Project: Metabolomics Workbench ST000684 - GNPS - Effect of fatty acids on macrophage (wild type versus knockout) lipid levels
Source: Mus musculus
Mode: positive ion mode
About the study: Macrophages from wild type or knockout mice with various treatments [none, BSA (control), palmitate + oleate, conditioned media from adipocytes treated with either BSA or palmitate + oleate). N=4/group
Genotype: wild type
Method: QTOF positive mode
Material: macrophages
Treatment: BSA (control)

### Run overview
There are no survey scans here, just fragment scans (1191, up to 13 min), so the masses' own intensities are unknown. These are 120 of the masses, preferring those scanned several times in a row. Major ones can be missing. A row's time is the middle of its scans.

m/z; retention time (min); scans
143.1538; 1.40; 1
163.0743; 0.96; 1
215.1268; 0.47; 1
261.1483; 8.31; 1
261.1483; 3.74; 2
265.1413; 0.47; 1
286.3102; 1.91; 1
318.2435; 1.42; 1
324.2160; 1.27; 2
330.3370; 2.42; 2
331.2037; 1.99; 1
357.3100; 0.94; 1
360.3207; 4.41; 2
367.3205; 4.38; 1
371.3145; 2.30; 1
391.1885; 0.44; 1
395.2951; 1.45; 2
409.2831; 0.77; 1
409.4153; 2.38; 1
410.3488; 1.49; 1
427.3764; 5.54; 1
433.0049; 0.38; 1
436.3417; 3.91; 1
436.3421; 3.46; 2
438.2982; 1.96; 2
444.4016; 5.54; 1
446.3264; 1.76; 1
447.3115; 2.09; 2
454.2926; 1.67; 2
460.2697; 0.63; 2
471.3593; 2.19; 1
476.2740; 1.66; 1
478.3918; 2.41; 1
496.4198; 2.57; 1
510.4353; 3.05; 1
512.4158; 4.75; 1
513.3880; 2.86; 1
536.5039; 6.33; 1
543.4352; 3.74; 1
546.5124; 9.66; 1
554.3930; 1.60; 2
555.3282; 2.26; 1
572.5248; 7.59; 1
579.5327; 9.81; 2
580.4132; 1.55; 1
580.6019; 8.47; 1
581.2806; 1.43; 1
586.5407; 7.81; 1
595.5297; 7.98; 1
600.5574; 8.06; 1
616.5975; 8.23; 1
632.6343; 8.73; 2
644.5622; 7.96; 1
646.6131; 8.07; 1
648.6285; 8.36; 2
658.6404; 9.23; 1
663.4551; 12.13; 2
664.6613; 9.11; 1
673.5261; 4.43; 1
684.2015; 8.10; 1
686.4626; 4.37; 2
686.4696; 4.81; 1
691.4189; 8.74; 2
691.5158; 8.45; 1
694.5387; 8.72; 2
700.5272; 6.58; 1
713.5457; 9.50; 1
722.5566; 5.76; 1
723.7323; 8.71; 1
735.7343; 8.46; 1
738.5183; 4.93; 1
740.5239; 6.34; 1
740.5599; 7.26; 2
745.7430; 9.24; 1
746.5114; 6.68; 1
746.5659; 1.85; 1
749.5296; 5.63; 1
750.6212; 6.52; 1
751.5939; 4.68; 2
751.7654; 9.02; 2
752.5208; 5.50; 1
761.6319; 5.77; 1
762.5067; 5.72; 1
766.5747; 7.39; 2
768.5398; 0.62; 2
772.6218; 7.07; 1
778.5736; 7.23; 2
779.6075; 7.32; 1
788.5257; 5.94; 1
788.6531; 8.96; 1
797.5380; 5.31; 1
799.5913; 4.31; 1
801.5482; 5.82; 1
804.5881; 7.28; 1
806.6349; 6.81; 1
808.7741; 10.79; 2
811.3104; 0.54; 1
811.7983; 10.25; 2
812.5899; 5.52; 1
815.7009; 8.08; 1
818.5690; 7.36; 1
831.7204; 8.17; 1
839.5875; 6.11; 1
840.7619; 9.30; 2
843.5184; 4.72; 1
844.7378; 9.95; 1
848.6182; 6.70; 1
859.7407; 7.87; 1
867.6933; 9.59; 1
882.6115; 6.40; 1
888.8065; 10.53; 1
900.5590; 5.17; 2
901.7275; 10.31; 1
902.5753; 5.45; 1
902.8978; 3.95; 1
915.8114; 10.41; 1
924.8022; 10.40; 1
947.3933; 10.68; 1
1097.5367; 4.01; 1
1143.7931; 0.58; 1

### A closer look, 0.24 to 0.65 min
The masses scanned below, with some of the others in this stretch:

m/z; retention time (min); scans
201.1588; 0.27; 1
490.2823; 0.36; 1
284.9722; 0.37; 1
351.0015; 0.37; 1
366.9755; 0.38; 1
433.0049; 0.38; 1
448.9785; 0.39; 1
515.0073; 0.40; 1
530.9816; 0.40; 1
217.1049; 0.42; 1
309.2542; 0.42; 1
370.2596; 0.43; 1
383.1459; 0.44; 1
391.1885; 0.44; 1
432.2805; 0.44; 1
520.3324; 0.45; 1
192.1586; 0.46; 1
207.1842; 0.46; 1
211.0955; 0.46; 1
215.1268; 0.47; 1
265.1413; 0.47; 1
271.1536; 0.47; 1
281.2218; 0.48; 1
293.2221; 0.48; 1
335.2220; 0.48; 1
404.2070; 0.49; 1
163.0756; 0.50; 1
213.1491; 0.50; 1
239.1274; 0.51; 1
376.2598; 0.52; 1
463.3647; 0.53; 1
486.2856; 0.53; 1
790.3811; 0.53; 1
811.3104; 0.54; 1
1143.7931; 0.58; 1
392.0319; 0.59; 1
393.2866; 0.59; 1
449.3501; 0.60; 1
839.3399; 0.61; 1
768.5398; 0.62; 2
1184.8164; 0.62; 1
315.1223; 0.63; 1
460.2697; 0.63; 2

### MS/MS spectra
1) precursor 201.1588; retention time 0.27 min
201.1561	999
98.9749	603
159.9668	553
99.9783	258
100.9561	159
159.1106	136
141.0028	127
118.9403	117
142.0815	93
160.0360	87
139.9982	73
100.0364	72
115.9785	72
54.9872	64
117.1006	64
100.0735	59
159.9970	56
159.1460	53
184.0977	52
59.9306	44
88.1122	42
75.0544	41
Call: Precursor loses C3H6 to 159.1106. Small ions: 88.1122 C5H14N+, 75.0544 C2H7N2O+.

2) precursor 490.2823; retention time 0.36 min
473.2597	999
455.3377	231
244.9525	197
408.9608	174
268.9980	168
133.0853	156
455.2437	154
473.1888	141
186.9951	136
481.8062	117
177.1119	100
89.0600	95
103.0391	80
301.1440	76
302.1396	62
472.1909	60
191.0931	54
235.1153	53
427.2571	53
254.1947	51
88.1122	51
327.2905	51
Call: Formula candidates: C24H44NO7S+, score 0.19. Precursor loses H2O + NH3 to 455.2437. Small ions: 103.0391 C4H7O3+, 89.0600 C4H9O2+, 88.1122 C5H14N+.

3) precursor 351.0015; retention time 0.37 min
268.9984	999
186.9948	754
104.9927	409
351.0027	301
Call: Reads as salt cluster ion (C8H12O8Na5+). Estimated probability 0.88.

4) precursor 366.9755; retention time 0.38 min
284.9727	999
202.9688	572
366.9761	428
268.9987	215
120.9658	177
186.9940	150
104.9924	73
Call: Likely inorganic or metal-containing ion. Estimated probability 0.80.

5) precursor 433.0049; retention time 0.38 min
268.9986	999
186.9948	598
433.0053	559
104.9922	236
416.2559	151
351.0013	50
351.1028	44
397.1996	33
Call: Reads as salt cluster ion (C10H15O10Na6+). Estimated probability 0.83.

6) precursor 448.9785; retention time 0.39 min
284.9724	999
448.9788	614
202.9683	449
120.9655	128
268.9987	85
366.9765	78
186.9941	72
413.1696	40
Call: Likely inorganic or metal-containing ion. Estimated probability 0.80.

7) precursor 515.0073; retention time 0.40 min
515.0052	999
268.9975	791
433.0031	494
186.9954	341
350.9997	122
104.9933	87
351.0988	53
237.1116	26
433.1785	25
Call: Reads as salt cluster ion (C12H18O12Na7+). Estimated probability 0.92.

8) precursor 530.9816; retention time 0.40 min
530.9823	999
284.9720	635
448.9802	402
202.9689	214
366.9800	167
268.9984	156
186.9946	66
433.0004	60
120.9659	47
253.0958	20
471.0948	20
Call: Likely inorganic or metal-containing ion. Estimated probability 0.80.

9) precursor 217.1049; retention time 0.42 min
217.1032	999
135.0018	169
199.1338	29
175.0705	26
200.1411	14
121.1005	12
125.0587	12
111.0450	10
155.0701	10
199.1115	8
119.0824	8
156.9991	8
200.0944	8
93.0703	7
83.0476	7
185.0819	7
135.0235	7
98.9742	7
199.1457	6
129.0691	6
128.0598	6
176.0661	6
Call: No confident match or formula.

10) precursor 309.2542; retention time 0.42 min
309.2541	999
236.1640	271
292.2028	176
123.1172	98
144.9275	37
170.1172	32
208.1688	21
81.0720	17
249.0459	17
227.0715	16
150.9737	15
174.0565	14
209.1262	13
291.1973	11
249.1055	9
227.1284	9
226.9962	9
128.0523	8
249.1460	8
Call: Ion C18H33N2O2+, likely [M+H]+ of C18H32N2O2; structure open. A better scan would help confirm this. Estimated probability 0.86.
Assigned peaks: 123.1172: C9H15+; 170.1172: C9H16NO2+; 208.1688: C13H22NO+; 236.1640: C14H22NO2+ loss of C4H11N; 309.2541: precursor

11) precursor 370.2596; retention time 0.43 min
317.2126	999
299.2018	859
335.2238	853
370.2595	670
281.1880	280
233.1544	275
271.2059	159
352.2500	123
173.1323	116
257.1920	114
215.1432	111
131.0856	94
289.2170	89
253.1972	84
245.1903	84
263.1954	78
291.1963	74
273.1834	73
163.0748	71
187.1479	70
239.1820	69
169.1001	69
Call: Ion C20H36NO5+, likely [M+NH4]+ of C20H32O5; structure open. Estimated probability 0.94. Class: Fatty Acyls.
Assigned peaks: 131.0856: C10H11+; 163.0748: C10H11O2+; 173.1323: C13H17+; 187.1479: C14H19+; 245.1903: C17H25O+; 271.2059: C19H27O+; 289.2170: C19H29O2+; 291.1963: C18H27O3+; 299.2018: C20H27O2+; 317.2126: C20H29O3+ loss of 2 H2O + NH3; 335.2238: C20H31O4+ loss of H2O + NH3; 352.2500: C20H34NO4+ loss of H2O; 370.2595: precursor

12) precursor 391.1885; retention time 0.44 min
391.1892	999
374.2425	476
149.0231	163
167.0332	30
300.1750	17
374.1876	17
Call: Elutes with scan 11, and the two masses fit one molecule, C20H32O5, as [M+NH4]+ there and [M+K]+ here. The ion is then C20H32KO5+.

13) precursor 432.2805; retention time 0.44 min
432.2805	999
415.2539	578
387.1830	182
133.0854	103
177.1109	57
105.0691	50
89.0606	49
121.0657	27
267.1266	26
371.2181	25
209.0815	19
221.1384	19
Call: Likely Nonaethylene glycol, OCCOCCOCCOCCOCCOCCOCCOCCOCCO (C18H38O10, [M+NH4]+). A better scan would help confirm this. Estimated probability 0.80.
Chance of each structure for C18H38O10 [M+NH4]+: Nonaethylene glycol, OCCOCCOCCOCCOCCOCCOCCOCCOCCO, p=0.80; something else, p=0.20
Assigned peaks: 89.0606: C4H9O2+ (*CCOCCO); 105.0691: C8H9+; 121.0657: C8H9O+; 133.0854: C6H13O3+ (*CCOCCOCCO); 415.2539: C18H39O10+ loss of NH3; 432.2805: precursor

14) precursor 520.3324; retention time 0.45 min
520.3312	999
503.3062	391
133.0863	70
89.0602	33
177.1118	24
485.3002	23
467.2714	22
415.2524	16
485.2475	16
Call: Likely undecaethylene glycol, OCCOCCOCCOCCOCCOCCOCCOCCOCCOCCOCCO (C22H46O12, [M+NH4]+). Estimated probability 0.80. Class: Organooxygen compounds.
Chance of each structure for C22H46O12 [M+NH4]+: undecaethylene glycol, OCCOCCOCCOCCOCCOCCOCCOCCOCCOCCOCCO, p=0.80; something else, p=0.20
Assigned peaks: 89.0602: C4H9O2+ (*CCOCCO); 133.0863: C6H13O3+ (*CCOCCOCCO); 177.1118: C8H17O4+ (*CCOCCOCCOCCO); 415.2524: C18H39O10+ (*OCCOCCOCCOCCOCCOCCOCCOCCOCCO); 503.3062: C22H47O12+ loss of NH3; 520.3312: precursor

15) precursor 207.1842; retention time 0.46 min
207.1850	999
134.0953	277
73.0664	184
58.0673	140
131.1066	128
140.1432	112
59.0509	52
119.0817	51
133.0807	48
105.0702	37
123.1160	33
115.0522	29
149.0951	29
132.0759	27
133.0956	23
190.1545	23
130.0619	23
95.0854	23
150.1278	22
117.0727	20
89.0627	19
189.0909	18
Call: Small ions: 150.1278 C10H16N+, 140.1432 C9H18N+, 105.0702 C8H9+, 95.0854 C7H11+.

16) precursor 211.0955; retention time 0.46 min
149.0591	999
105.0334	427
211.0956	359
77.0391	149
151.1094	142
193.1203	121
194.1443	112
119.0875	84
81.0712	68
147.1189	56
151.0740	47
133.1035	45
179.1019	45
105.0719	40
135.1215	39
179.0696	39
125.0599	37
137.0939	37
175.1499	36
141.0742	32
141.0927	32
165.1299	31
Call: [M+H]+ of C11H14O4; best candidate, uncertain: 2-(2-Hydroxyethoxy)ethyl benzoate, O=C(OCCOCCO)c1ccccc1. Estimated probability 0.51. Class: Benzene and substituted derivatives. A better scan would help confirm this.
Chance of each structure for C11H14O4 [M+H]+: 2-(2-Hydroxyethoxy)ethyl benzoate, O=C(OCCOCCO)c1ccccc1, p=0.51; something else, p=0.49
Assigned peaks: 77.0391: C6H5+; 105.0334: C7H5O+; 149.0591: C9H9O2+ loss of C2H6O2; 211.0956: precursor

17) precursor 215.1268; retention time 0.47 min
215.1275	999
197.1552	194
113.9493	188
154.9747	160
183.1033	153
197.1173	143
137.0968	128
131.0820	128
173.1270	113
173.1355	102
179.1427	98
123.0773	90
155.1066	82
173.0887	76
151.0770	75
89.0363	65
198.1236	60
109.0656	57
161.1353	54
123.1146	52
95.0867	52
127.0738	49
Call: Tentative composition C11H19O4+. A better scan would help confirm this.

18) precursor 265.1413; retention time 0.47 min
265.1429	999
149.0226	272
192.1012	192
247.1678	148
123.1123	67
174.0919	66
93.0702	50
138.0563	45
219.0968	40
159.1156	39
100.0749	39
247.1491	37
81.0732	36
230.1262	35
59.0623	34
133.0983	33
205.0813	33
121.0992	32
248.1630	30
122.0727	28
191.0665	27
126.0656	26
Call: Tentative composition C13H22NaO4+.

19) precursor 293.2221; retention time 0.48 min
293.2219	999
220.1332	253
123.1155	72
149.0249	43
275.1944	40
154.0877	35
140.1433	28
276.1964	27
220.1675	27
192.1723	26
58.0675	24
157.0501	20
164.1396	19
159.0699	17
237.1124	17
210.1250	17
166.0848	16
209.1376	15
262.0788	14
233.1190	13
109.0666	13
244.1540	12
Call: Ion C17H29N2O2+, likely [M+H]+ of C17H28N2O2; structure open. Estimated probability 0.77.
Chance of each structure for C17H28N2O2 [M+H]+: endomide, CCN(CC)C(=O)C1C2C=CC(C2)C1C(=O)N(CC)CC, p=0.43; CC1(C)CC(N2C(=O)C3CCCCC3C2=O)CC(C)(C)N1, p=0.18; something else, p=0.39
Assigned peaks: 140.1433: C9H18N+; 220.1332: C13H18NO2+ loss of C4H11N; 276.1964: C17H26NO2+ loss of NH3; 293.2219: precursor

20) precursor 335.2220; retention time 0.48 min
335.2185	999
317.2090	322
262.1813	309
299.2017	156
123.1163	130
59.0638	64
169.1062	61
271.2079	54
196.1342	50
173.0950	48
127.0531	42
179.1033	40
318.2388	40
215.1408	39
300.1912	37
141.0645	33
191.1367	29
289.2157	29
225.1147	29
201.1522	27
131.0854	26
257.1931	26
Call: Precursor loses 2 H2O to 299.2017. Small ions: 131.0854 C10H11+, 123.1163 C9H15+.

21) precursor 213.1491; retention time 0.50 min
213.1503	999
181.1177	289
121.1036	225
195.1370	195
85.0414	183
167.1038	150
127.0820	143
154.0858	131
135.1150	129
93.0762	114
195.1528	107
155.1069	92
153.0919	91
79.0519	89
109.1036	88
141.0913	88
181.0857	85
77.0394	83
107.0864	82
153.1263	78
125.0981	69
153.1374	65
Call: Ion formula C12H21O3+; adduct and structure open.

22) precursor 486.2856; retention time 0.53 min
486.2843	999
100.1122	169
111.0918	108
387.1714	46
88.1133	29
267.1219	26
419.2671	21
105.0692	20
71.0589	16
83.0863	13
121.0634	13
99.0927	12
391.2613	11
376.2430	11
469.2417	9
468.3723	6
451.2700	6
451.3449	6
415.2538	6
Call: Small ions: 111.0918 C6H11N2+, 105.0692 C8H9+, 100.1122 C6H14N+, 99.0927 C5H11N2+, 83.0863 C6H11+.

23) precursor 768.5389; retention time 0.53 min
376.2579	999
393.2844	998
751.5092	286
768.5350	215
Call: [2M+NH4]+ of C21H33N3O3; best candidate, uncertain: CC(C)(C)C(=O)Nc1cc(NC(=O)C(C)(C)C)cc(NC(=O)C(C)(C)C)c1. Estimated probability 0.65. Class: Benzene and substituted derivatives. Another ion of the same compound would help confirm this.
Assigned peaks: 751.5092: C42H67N6O6+ loss of NH3; 768.5350: precursor

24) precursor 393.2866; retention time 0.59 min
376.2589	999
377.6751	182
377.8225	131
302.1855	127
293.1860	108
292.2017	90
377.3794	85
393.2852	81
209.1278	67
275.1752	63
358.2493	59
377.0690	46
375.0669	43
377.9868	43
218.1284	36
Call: Comes out with scan 23, and together they fit one molecule, C21H33N3O3, as [2M+NH4]+ there and [M+NH4]+ here. [M+NH4]+ of C21H33N3O3; best candidate, uncertain: CC(C)(C)C(=O)Nc1cc(NC(=O)C(C)(C)C)cc(NC(=O)C(C)(C)C)c1. Estimated probability 0.62. Class: Benzene and substituted derivatives.
Chance of each structure for C21H33N3O3 [M+NH4]+: CC(C)(C)C(=O)Nc1cc(NC(=O)C(C)(C)C)cc(NC(=O)C(C)(C)C)c1, p=0.62; N-[3,5-bis(2-methylbutanoylamino)phenyl]-2-methylbutanamide, CCC(C)C(=O)Nc1cc(NC(=O)C(C)CC)cc(NC(=O)C(C)CC)c1, p=0.05; something else, p=0.33
Assigned peaks: 209.1278: C11H17N2O2+; 275.1752: C16H23N2O2+; 292.2017: C16H26N3O2+; 293.1860: C16H25N2O3+; 358.2493: C21H32N3O2+ loss of H2O + NH3; 376.2589: C21H34N3O3+ loss of NH3; 393.2852: precursor

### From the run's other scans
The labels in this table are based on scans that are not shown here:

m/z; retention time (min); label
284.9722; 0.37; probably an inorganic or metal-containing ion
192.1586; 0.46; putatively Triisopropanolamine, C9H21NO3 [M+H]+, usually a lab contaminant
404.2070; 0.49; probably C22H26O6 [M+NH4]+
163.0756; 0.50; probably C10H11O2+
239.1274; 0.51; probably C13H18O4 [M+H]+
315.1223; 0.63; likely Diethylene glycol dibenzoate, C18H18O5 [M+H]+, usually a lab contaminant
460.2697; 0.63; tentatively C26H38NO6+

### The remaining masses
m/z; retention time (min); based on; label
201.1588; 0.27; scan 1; unknown
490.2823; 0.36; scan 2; unknown
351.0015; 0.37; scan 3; probably a salt cluster ion
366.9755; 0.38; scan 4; probably an inorganic or metal-containing ion
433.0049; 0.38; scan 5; probably a salt cluster ion
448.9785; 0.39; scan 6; probably an inorganic or metal-containing ion
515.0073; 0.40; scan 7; probably a salt cluster ion
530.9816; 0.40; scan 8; probably an inorganic or metal-containing ion
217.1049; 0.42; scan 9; unknown
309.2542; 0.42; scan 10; probably C18H32N2O2 [M+H]+
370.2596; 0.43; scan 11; probably C20H32O5 [M+NH4]+
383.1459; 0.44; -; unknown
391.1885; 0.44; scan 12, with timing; probably [M+K]+ of the molecule that gives 370.2596 (C20H32O5)
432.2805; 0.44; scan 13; likely Nonaethylene glycol, C18H38O10 [M+NH4]+, usually a lab contaminant
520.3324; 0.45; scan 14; likely undecaethylene glycol, C22H46O12 [M+NH4]+, usually a lab contaminant
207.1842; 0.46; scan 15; unknown
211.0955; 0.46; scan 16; tentatively 2-(2-Hydroxyethoxy)ethyl benzoate, C11H14O4 [M+H]+, usually a lab contaminant
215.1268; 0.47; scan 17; tentatively C11H19O4+
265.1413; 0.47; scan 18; tentatively C13H22NaO4+
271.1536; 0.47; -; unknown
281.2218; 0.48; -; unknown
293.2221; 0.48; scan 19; probably C17H28N2O2 [M+H]+
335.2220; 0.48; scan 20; unknown
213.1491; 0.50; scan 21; probably C12H21O3+
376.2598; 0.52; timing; probably [M+H]+ of the molecule that gives 393.2866 (C21H33N3O3), usually a lab contaminant
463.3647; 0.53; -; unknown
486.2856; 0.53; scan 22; unknown
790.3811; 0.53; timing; probably [2M+NH4]+ of the molecule that gives 404.2070 (C22H26O6)
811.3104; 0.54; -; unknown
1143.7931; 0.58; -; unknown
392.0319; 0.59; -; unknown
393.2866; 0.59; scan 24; tentatively CC(C)(C)C(=O)Nc1cc(NC(=O)C(C)(C)C)cc(NC(=O)C(C)(C)C)c1, C21H33N3O3 [M+NH4]+, usually a lab contaminant
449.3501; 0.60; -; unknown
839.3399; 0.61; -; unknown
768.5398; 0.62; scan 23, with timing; probably [2M+NH4]+ of the molecule that gives 393.2866 (C21H33N3O3), usually a lab contaminant
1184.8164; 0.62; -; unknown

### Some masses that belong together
- At 0.43 min, 2 masses probably come from one molecule, C20H32O5: 370.2596 [M+NH4]+ and 391.1885 [M+K]+.
- At 0.49 min, 2 masses probably come from one molecule, C22H26O6: 404.2070 [M+NH4]+ and 790.3811 [2M+NH4]+.
- At 0.59 min, 3 masses probably come from one molecule, tentatively CC(C)(C)C(=O)Nc1cc(NC(=O)C(C)(C)C)cc(NC(=O)C(C)(C)C)c1 (C21H33N3O3), usually a lab contaminant: 393.2866 [M+NH4]+, 376.2598 [M+H]+ and 768.5398 [2M+NH4]+.